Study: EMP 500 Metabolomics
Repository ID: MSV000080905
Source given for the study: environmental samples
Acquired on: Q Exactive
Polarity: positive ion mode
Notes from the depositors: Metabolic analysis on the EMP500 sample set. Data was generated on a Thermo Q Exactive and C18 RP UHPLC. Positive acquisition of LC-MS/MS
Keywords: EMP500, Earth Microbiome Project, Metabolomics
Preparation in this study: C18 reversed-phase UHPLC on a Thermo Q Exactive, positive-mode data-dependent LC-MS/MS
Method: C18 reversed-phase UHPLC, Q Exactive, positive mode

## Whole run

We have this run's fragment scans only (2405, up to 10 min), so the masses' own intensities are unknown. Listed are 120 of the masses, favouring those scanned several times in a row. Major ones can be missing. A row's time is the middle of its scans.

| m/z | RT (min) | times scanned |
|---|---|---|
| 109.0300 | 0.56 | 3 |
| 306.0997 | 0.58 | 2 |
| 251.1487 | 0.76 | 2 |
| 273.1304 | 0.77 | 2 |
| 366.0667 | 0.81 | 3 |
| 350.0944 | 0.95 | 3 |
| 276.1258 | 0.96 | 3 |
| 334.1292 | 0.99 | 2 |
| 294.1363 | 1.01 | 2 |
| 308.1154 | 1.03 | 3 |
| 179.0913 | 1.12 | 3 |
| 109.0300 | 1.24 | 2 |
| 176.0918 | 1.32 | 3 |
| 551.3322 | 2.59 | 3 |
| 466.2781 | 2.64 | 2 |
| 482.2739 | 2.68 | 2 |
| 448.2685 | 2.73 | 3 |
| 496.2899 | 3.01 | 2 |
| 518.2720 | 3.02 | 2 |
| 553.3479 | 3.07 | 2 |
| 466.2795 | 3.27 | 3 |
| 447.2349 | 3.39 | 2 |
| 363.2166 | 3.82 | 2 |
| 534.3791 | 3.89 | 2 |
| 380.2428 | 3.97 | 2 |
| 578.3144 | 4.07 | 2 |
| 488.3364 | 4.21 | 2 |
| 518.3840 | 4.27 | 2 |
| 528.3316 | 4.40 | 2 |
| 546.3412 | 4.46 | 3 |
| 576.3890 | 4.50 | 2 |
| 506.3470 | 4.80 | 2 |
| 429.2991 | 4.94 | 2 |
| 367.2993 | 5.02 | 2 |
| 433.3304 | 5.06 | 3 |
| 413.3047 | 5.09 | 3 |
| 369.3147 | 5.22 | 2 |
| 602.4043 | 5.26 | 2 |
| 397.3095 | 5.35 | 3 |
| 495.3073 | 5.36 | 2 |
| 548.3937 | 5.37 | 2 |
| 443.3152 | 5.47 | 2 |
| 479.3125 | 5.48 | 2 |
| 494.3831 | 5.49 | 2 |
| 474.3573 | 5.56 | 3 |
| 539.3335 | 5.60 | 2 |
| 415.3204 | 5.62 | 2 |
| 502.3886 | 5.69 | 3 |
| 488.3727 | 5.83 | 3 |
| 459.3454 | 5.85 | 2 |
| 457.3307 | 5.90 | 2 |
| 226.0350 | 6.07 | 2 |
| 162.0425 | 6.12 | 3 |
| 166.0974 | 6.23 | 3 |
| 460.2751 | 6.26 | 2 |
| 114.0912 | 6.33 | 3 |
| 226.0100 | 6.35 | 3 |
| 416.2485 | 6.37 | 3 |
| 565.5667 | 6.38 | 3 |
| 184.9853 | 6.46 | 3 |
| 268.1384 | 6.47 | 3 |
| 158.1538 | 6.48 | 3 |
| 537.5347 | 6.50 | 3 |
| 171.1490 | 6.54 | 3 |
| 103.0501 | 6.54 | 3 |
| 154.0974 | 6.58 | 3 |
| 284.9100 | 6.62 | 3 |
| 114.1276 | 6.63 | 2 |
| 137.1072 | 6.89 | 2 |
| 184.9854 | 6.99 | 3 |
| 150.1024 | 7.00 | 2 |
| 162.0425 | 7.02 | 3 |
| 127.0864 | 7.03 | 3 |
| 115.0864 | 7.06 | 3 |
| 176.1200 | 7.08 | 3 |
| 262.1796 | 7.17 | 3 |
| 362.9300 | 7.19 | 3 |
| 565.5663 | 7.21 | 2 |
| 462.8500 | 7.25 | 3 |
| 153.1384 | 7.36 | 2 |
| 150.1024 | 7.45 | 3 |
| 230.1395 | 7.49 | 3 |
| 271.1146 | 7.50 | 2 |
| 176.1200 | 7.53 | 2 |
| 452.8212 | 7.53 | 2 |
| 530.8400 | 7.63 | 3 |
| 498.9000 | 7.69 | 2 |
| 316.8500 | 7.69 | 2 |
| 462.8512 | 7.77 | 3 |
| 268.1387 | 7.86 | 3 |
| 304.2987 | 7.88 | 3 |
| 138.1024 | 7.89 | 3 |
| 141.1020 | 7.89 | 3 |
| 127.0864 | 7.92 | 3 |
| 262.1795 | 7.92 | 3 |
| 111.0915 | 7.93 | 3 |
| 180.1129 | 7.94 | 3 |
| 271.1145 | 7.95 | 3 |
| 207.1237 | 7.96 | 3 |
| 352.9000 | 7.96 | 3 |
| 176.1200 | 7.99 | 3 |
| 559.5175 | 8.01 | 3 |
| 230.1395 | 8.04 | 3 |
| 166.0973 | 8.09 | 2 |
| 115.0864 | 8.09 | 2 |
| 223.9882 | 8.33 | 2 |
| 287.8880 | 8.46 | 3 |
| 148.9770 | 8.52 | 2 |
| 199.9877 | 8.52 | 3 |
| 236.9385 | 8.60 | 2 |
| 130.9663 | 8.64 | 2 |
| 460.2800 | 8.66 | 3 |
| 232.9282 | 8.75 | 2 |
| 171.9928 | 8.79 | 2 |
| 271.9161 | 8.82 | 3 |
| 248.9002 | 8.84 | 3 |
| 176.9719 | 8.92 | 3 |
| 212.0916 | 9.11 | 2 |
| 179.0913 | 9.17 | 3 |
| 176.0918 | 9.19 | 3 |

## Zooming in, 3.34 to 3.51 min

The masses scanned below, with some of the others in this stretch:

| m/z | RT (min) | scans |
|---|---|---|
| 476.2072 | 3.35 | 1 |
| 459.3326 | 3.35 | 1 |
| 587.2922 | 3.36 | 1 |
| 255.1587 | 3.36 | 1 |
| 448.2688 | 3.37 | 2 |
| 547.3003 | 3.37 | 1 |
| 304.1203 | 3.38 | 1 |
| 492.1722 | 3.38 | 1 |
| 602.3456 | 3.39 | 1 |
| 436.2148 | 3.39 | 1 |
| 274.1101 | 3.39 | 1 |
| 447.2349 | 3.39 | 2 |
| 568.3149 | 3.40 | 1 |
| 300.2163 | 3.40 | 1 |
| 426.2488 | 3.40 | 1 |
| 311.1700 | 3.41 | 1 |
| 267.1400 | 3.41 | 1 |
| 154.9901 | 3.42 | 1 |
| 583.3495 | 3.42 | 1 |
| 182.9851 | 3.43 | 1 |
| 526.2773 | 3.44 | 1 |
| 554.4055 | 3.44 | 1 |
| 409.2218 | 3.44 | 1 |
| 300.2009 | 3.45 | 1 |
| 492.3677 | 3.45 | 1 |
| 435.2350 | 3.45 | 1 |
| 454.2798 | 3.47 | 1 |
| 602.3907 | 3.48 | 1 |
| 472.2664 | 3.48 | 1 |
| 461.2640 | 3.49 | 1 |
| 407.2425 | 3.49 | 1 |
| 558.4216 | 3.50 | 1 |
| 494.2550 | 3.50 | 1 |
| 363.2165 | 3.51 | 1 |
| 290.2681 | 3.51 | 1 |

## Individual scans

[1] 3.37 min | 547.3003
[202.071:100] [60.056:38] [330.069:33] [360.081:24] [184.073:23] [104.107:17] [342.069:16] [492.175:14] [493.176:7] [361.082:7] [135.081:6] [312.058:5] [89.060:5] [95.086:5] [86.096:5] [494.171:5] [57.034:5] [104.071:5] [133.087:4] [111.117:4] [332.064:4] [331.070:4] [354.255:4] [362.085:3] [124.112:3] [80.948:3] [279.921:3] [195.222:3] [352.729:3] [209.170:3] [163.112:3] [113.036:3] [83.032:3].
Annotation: Best ion formula, uncertain: C29H43N2O8+. This ion alone may not settle the call.
Peak assignments:
  202.071: C8H12NO5+
  135.081: C9H11O+
  111.117: C8H15+
  104.107: C5H14NO+
  104.071: C4H10NO2+
  95.086: C7H11+
  86.096: C5H12N+
  57.034: C3H5O+

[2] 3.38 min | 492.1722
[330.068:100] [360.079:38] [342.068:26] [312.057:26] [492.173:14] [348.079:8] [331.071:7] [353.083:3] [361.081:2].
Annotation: No annotation.

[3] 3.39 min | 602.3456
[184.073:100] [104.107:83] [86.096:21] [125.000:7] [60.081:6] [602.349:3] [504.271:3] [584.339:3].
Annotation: Likely the lipid PC 22:4;O (C30H52NO9P, [M+H]+).
Peak assignments:
  602.349: precursor
  184.073: C5H15NO4P+
  125.000: C2H6O4P+
  104.107: C5H14NO+
  86.096: C5H12N+
  60.081: C3H10N+

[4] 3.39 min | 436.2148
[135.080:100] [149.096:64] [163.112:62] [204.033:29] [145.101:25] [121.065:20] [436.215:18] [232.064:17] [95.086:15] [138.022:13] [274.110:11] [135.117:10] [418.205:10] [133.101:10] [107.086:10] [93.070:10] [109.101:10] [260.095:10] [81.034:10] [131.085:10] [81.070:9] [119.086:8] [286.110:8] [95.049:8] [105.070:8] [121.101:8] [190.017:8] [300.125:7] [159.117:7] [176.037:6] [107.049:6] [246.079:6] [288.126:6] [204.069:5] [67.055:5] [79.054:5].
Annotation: Best ion formula, uncertain: C23H34NO5S+.
Peak assignments:
  436.215: precursor
  418.205: C23H32NO4S+ (H2O lost)
  300.125: C14H22NO4S+
  288.126: C13H22NO4S+
  286.110: C13H20NO4S+
  274.110: C12H20NO4S+
  260.095: C11H18NO4S+
  246.079: C10H16NO4S+
  232.064: C9H14NO4S+
  204.069: C8H14NO3S+
  204.033: C7H10NO4S+
  190.017: C6H8NO4S+
  176.037: C6H10NO3S+
  163.112: C11H15O+
  159.117: C12H15+
  149.096: C10H13O+
  145.101: C11H13+
  138.022: C3H8NO3S+
  135.117: C10H15+
  135.080: C9H11O+
  133.101: C10H13+
  131.085: C10H11+
  121.101: C9H13+
  121.065: C8H9O+
  119.086: C9H11+
  109.101: C8H13+
  107.086: C8H11+
  107.049: C7H7O+
  105.070: C8H9+
  95.086: C7H11+
  95.049: C6H7O+
  93.070: C7H9+
  81.070: C6H9+
  81.034: C5H5O+
  79.054: C6H7+
  67.055: C5H7+

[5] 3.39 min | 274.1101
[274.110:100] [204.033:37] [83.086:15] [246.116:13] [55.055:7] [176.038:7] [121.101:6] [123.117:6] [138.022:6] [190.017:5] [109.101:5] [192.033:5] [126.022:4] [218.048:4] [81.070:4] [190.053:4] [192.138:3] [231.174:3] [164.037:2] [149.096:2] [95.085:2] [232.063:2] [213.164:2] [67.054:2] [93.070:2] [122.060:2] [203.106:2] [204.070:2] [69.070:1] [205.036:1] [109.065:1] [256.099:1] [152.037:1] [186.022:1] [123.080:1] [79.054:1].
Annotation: Precursor loses CO to 246.116, C4H8 to 218.048. Tentative formulas, best first: C12H20NO4S+, score 0.58. The first would be C12H19NO4S as [M+H]+. If C12H20NO4S+: assigned product ions: 246.116 C11H20NO3S+, 232.063 C9H14NO4S+, 218.048 C8H12NO4S+, 204.070 C8H14NO3S+, 204.033 C7H10NO4S+, 192.138 C12H18NO+, 192.033 C6H10NO4S+, 190.053 C7H12NO3S+, 190.017 C6H8NO4S+, 176.038 C6H10NO3S+, 164.037 C5H10NO3S+, 149.096 C10H13O+, 138.022 C3H8NO3S+, 126.022 C2H8NO3S+, 123.117 C9H15+, 122.060 C7H8NO+, 121.101 C9H13+, 109.101 C8H13+, 95.085 C7H11+, 93.070 C7H9+, 83.086 C6H11+, 81.070 C6H9+, 69.070 C5H9+, 67.054 C5H7+, 55.055 C4H7+.

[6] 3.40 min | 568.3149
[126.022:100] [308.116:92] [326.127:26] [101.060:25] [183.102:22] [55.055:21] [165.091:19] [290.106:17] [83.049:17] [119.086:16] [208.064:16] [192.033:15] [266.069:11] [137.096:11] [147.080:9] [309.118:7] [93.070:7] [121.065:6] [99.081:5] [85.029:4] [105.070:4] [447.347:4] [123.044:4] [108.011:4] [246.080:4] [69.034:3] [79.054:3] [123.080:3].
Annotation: Tentative formulas, best first: C26H50NO10S+, score 0.68. If C26H50NO10S+: assigned ions: 326.127 C12H24NO7S+, 308.116 C12H22NO6S+, 290.106 C12H20NO5S+, 266.069 C9H16NO6S+, 208.064 C7H14NO4S+, 192.033 C6H10NO4S+, 183.102 C10H15O3+, 165.091 C10H13O2+, 147.080 C10H11O+, 137.096 C9H13O+, 126.022 C2H8NO3S+, 121.065 C8H9O+, 119.086 C9H11+, 105.070 C8H9+, 101.060 C5H9O2+, 99.081 C6H11O+, 93.070 C7H9+, 85.029 C4H5O2+, 83.049 C5H7O+, 55.055 C4H7+.

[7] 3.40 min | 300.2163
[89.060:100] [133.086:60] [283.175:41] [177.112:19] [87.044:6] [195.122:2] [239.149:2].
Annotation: Likely formula C16H26O4 ([M+NH4]+, ion C16H30NO4+). This scan alone may not settle the call.
Peak assignments:
  87.044: C4H7O2+

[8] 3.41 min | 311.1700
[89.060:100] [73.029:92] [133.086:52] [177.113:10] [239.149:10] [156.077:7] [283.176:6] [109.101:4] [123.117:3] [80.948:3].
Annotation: Likely formula C13H26O8 ([M+H]+, ion C13H27O8+).
Possible structures for C13H26O8 [M+H]+ (probability):
  O=COCCOCCOCCOCCOCCOCCO, p=0.58
  O=C(O)CCOCCOCCOCCOCCOCCO, p=0.03
  none of these, p=0.39
Peak assignments:
  283.176: C12H27O7+ (CO lost)
  239.149: C10H23O6+ (C3H4O2 lost)
  177.113: C8H17O4+
  133.086: C6H13O3+
  89.060: C4H9O2+
  73.029: C3H5O2+

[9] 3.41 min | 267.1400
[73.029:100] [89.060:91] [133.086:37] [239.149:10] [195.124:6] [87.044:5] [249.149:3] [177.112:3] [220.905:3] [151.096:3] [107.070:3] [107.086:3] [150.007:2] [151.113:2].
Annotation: Low-mass fragments fit 89.060 C4H9O2+, 73.029 C3H5O2+. Commonly read as 89.060 (polyethylene glycol unit), though other structures fit.

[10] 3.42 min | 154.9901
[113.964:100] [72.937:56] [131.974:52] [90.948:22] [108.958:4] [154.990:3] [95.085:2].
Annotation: Likely inorganic or metal-containing ion.

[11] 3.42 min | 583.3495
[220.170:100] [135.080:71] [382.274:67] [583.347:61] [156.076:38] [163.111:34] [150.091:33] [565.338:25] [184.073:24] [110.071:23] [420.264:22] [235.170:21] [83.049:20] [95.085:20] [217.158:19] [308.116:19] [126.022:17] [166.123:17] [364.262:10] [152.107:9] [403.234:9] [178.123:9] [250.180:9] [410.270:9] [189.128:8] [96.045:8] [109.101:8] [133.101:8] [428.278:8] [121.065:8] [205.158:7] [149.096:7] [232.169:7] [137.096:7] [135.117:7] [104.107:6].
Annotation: Likely formula C32H46N4O6 ([M+H]+, ion C32H47N4O6+).
Peak assignments:
  583.347: precursor
  565.338: C32H45N4O5+ (H2O lost)
  420.264: C26H34N3O2+
  410.270: C26H36NO3+
  403.234: C21H31N4O4+
  382.274: C25H36NO2+
  308.116: C18H16N2O3+•
  250.180: C15H24NO2+
  235.170: C15H23O2+
  232.169: C15H22NO+
  220.170: C14H22NO+
  217.158: C15H21O+
  205.158: C14H21O+
  189.128: C13H17O+
  178.123: C11H16NO+
  166.123: C10H16NO+
  163.111: C11H15O+
  156.076: C6H10N3O2+
  152.107: C9H14NO+
  150.091: C9H12NO+
  149.096: C10H13O+
  137.096: C9H13O+
  135.117: C10H15+
  135.080: C9H11O+
  133.101: C10H13+
  121.065: C8H9O+
  110.071: C5H8N3+
  109.101: C8H13+
  104.107: C5H14NO+
  96.045: C5H6NO+
  95.085: C7H11+
  83.049: C5H7O+

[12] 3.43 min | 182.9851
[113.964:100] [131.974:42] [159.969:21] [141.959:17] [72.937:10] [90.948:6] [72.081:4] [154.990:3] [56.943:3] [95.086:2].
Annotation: Likely inorganic or metal-containing ion.

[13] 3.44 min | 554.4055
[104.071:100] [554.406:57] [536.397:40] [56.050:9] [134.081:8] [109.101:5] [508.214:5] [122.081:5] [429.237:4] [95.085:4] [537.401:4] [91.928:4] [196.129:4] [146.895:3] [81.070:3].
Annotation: Best ion formula, uncertain: C31H56NO7+. This scan alone may not settle the call.
Peak assignments:
  554.406: precursor
  536.397: C31H54NO6+ (H2O lost)
  134.081: C5H12NO3+
  122.081: C4H12NO3+
  109.101: C8H13+
  104.071: C4H10NO2+
  95.085: C7H11+
  56.050: C3H6N+

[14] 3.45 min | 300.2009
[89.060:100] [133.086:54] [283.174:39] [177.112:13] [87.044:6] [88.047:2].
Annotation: Best structure, with high confidence: Hexaethylene glycol, OCCOCCOCCOCCOCCOCCO (C12H26O7, [M+NH4]+).
Possible structures for C12H26O7 [M+NH4]+ (probability):
  Hexaethylene glycol, OCCOCCOCCOCCOCCOCCO, p=0.94
  none of these, p=0.06
Peak assignments:
  283.174: C12H27O7+ (NH3 lost)
  133.086: C6H13O3+ (piece *CCOCCOCCO)
  89.060: C4H9O2+ (piece *CCOCCO)
  87.044: C4H7O2+

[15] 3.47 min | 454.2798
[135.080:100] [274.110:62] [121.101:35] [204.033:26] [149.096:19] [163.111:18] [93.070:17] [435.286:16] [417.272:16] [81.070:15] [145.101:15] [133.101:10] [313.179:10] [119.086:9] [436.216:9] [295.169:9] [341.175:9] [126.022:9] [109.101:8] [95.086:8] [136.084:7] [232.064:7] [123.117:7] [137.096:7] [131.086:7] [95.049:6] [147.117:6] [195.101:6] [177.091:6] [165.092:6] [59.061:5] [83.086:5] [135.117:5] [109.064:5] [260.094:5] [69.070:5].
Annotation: Likely formula C24H36O7 ([M+NH4]+, ion C24H40NO7+).
Peak assignments:
  341.175: C21H25O4+
  195.101: C11H15O3+
  177.091: C11H13O2+
  165.092: C10H13O2+
  163.111: C11H15O+
  149.096: C10H13O+
  147.117: C11H15+
  145.101: C11H13+
  137.096: C9H13O+
  135.117: C10H15+
  135.080: C9H11O+
  133.101: C10H13+
  131.086: C10H11+
  123.117: C9H15+
  121.101: C9H13+
  119.086: C9H11+
  109.101: C8H13+
  109.064: C7H9O+
  95.086: C7H11+
  95.049: C6H7O+
  93.070: C7H9+
  83.086: C6H11+
  81.070: C6H9+
  69.070: C5H9+

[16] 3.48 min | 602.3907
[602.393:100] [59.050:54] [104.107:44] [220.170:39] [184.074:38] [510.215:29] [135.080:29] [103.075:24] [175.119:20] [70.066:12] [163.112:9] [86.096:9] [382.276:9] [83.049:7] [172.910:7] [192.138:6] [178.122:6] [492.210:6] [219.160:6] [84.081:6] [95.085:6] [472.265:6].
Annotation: Low-mass fragments fit 163.112 C11H15O+, 104.107 C5H14NO+, 103.075 C5H11O2+, 95.085 C7H11+, 86.096 C5H12N+, 84.081 C5H10N+, 83.049 C5H7O+, 70.066 C4H8N+, 59.050 C3H7O+. Commonly read as 104.107 (choline), 70.066 (proline immonium), though other structures fit.

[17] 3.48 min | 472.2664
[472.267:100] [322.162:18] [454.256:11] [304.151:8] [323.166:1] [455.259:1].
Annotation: Best ion formula, uncertain: C25H39NNaO6+.
Possible structures for C25H39NO6 [M+Na]+ (probability):
  $:00in-source, COC(=O)C=CC(O)C(O)CCC(C)=CC1C=C(C)C(C)C2C(CC(C)C)NC(=O)C12O, p=0.09
  CCCCCCC(C)C=C(C)C=CC(=O)NC1=CC(O)(CCCCC(=O)O)C(O)CC1=O (in silico), p=0.03
  none of these, p=0.88
Peak assignments:
  472.267: precursor
  454.256: C25H37NNaO5+ (H2O lost)
  322.162: C15H25NNaO5+
  304.151: C15H23NNaO4+

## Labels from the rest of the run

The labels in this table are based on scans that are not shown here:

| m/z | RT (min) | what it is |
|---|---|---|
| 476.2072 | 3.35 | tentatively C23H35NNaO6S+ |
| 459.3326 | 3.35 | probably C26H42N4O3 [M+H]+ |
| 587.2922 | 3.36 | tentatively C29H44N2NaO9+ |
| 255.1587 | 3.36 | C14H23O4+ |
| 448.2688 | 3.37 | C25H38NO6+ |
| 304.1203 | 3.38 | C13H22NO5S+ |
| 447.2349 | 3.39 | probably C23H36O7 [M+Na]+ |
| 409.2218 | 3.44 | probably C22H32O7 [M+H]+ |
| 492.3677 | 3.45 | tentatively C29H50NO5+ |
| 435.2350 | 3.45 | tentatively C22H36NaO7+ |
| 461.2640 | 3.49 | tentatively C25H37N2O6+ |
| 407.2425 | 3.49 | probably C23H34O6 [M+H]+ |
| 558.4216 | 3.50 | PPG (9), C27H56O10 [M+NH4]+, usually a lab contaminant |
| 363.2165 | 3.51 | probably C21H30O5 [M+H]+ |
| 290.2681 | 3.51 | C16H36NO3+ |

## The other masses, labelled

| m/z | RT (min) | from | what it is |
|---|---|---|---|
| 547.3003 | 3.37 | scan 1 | tentatively C29H43N2O8+ |
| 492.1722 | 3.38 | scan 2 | unknown |
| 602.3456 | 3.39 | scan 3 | likely PC 22:4;O, C30H52NO9P [M+H]+ |
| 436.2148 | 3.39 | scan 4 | tentatively C23H34NO5S+ |
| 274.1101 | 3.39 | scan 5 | unknown |
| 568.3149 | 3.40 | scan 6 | unknown |
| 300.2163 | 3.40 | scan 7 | probably C16H26O4 [M+NH4]+ |
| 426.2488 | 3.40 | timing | probably [M+NH4]+ of the molecule that gives 409.2218 (C22H32O7) |
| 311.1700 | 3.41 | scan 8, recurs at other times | probably C13H26O8 [M+H]+ (perhaps background, or a peak's tail) |
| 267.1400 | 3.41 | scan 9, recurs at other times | unknown (perhaps background, or a peak's tail) |
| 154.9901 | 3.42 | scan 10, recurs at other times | probably an inorganic or metal-containing ion (perhaps background, or a peak's tail) |
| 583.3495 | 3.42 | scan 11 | probably C32H46N4O6 [M+H]+ |
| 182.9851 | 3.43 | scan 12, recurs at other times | probably an inorganic or metal-containing ion (perhaps background, or a peak's tail) |
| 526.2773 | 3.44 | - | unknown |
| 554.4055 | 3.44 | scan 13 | tentatively C31H56NO7+ |
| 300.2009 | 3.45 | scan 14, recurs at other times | Hexaethylene glycol, C12H26O7 [M+NH4]+, usually a lab contaminant (perhaps background, or a peak's tail) |
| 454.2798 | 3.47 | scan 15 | probably C24H36O7 [M+NH4]+ |
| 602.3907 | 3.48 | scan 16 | unknown |
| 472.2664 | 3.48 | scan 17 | tentatively C25H39NNaO6+ |
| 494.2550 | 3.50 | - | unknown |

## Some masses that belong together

- At 3.44 min, 2 masses probably come from one molecule, C22H32O7: 409.2218 [M+H]+ and 426.2488 [M+NH4]+.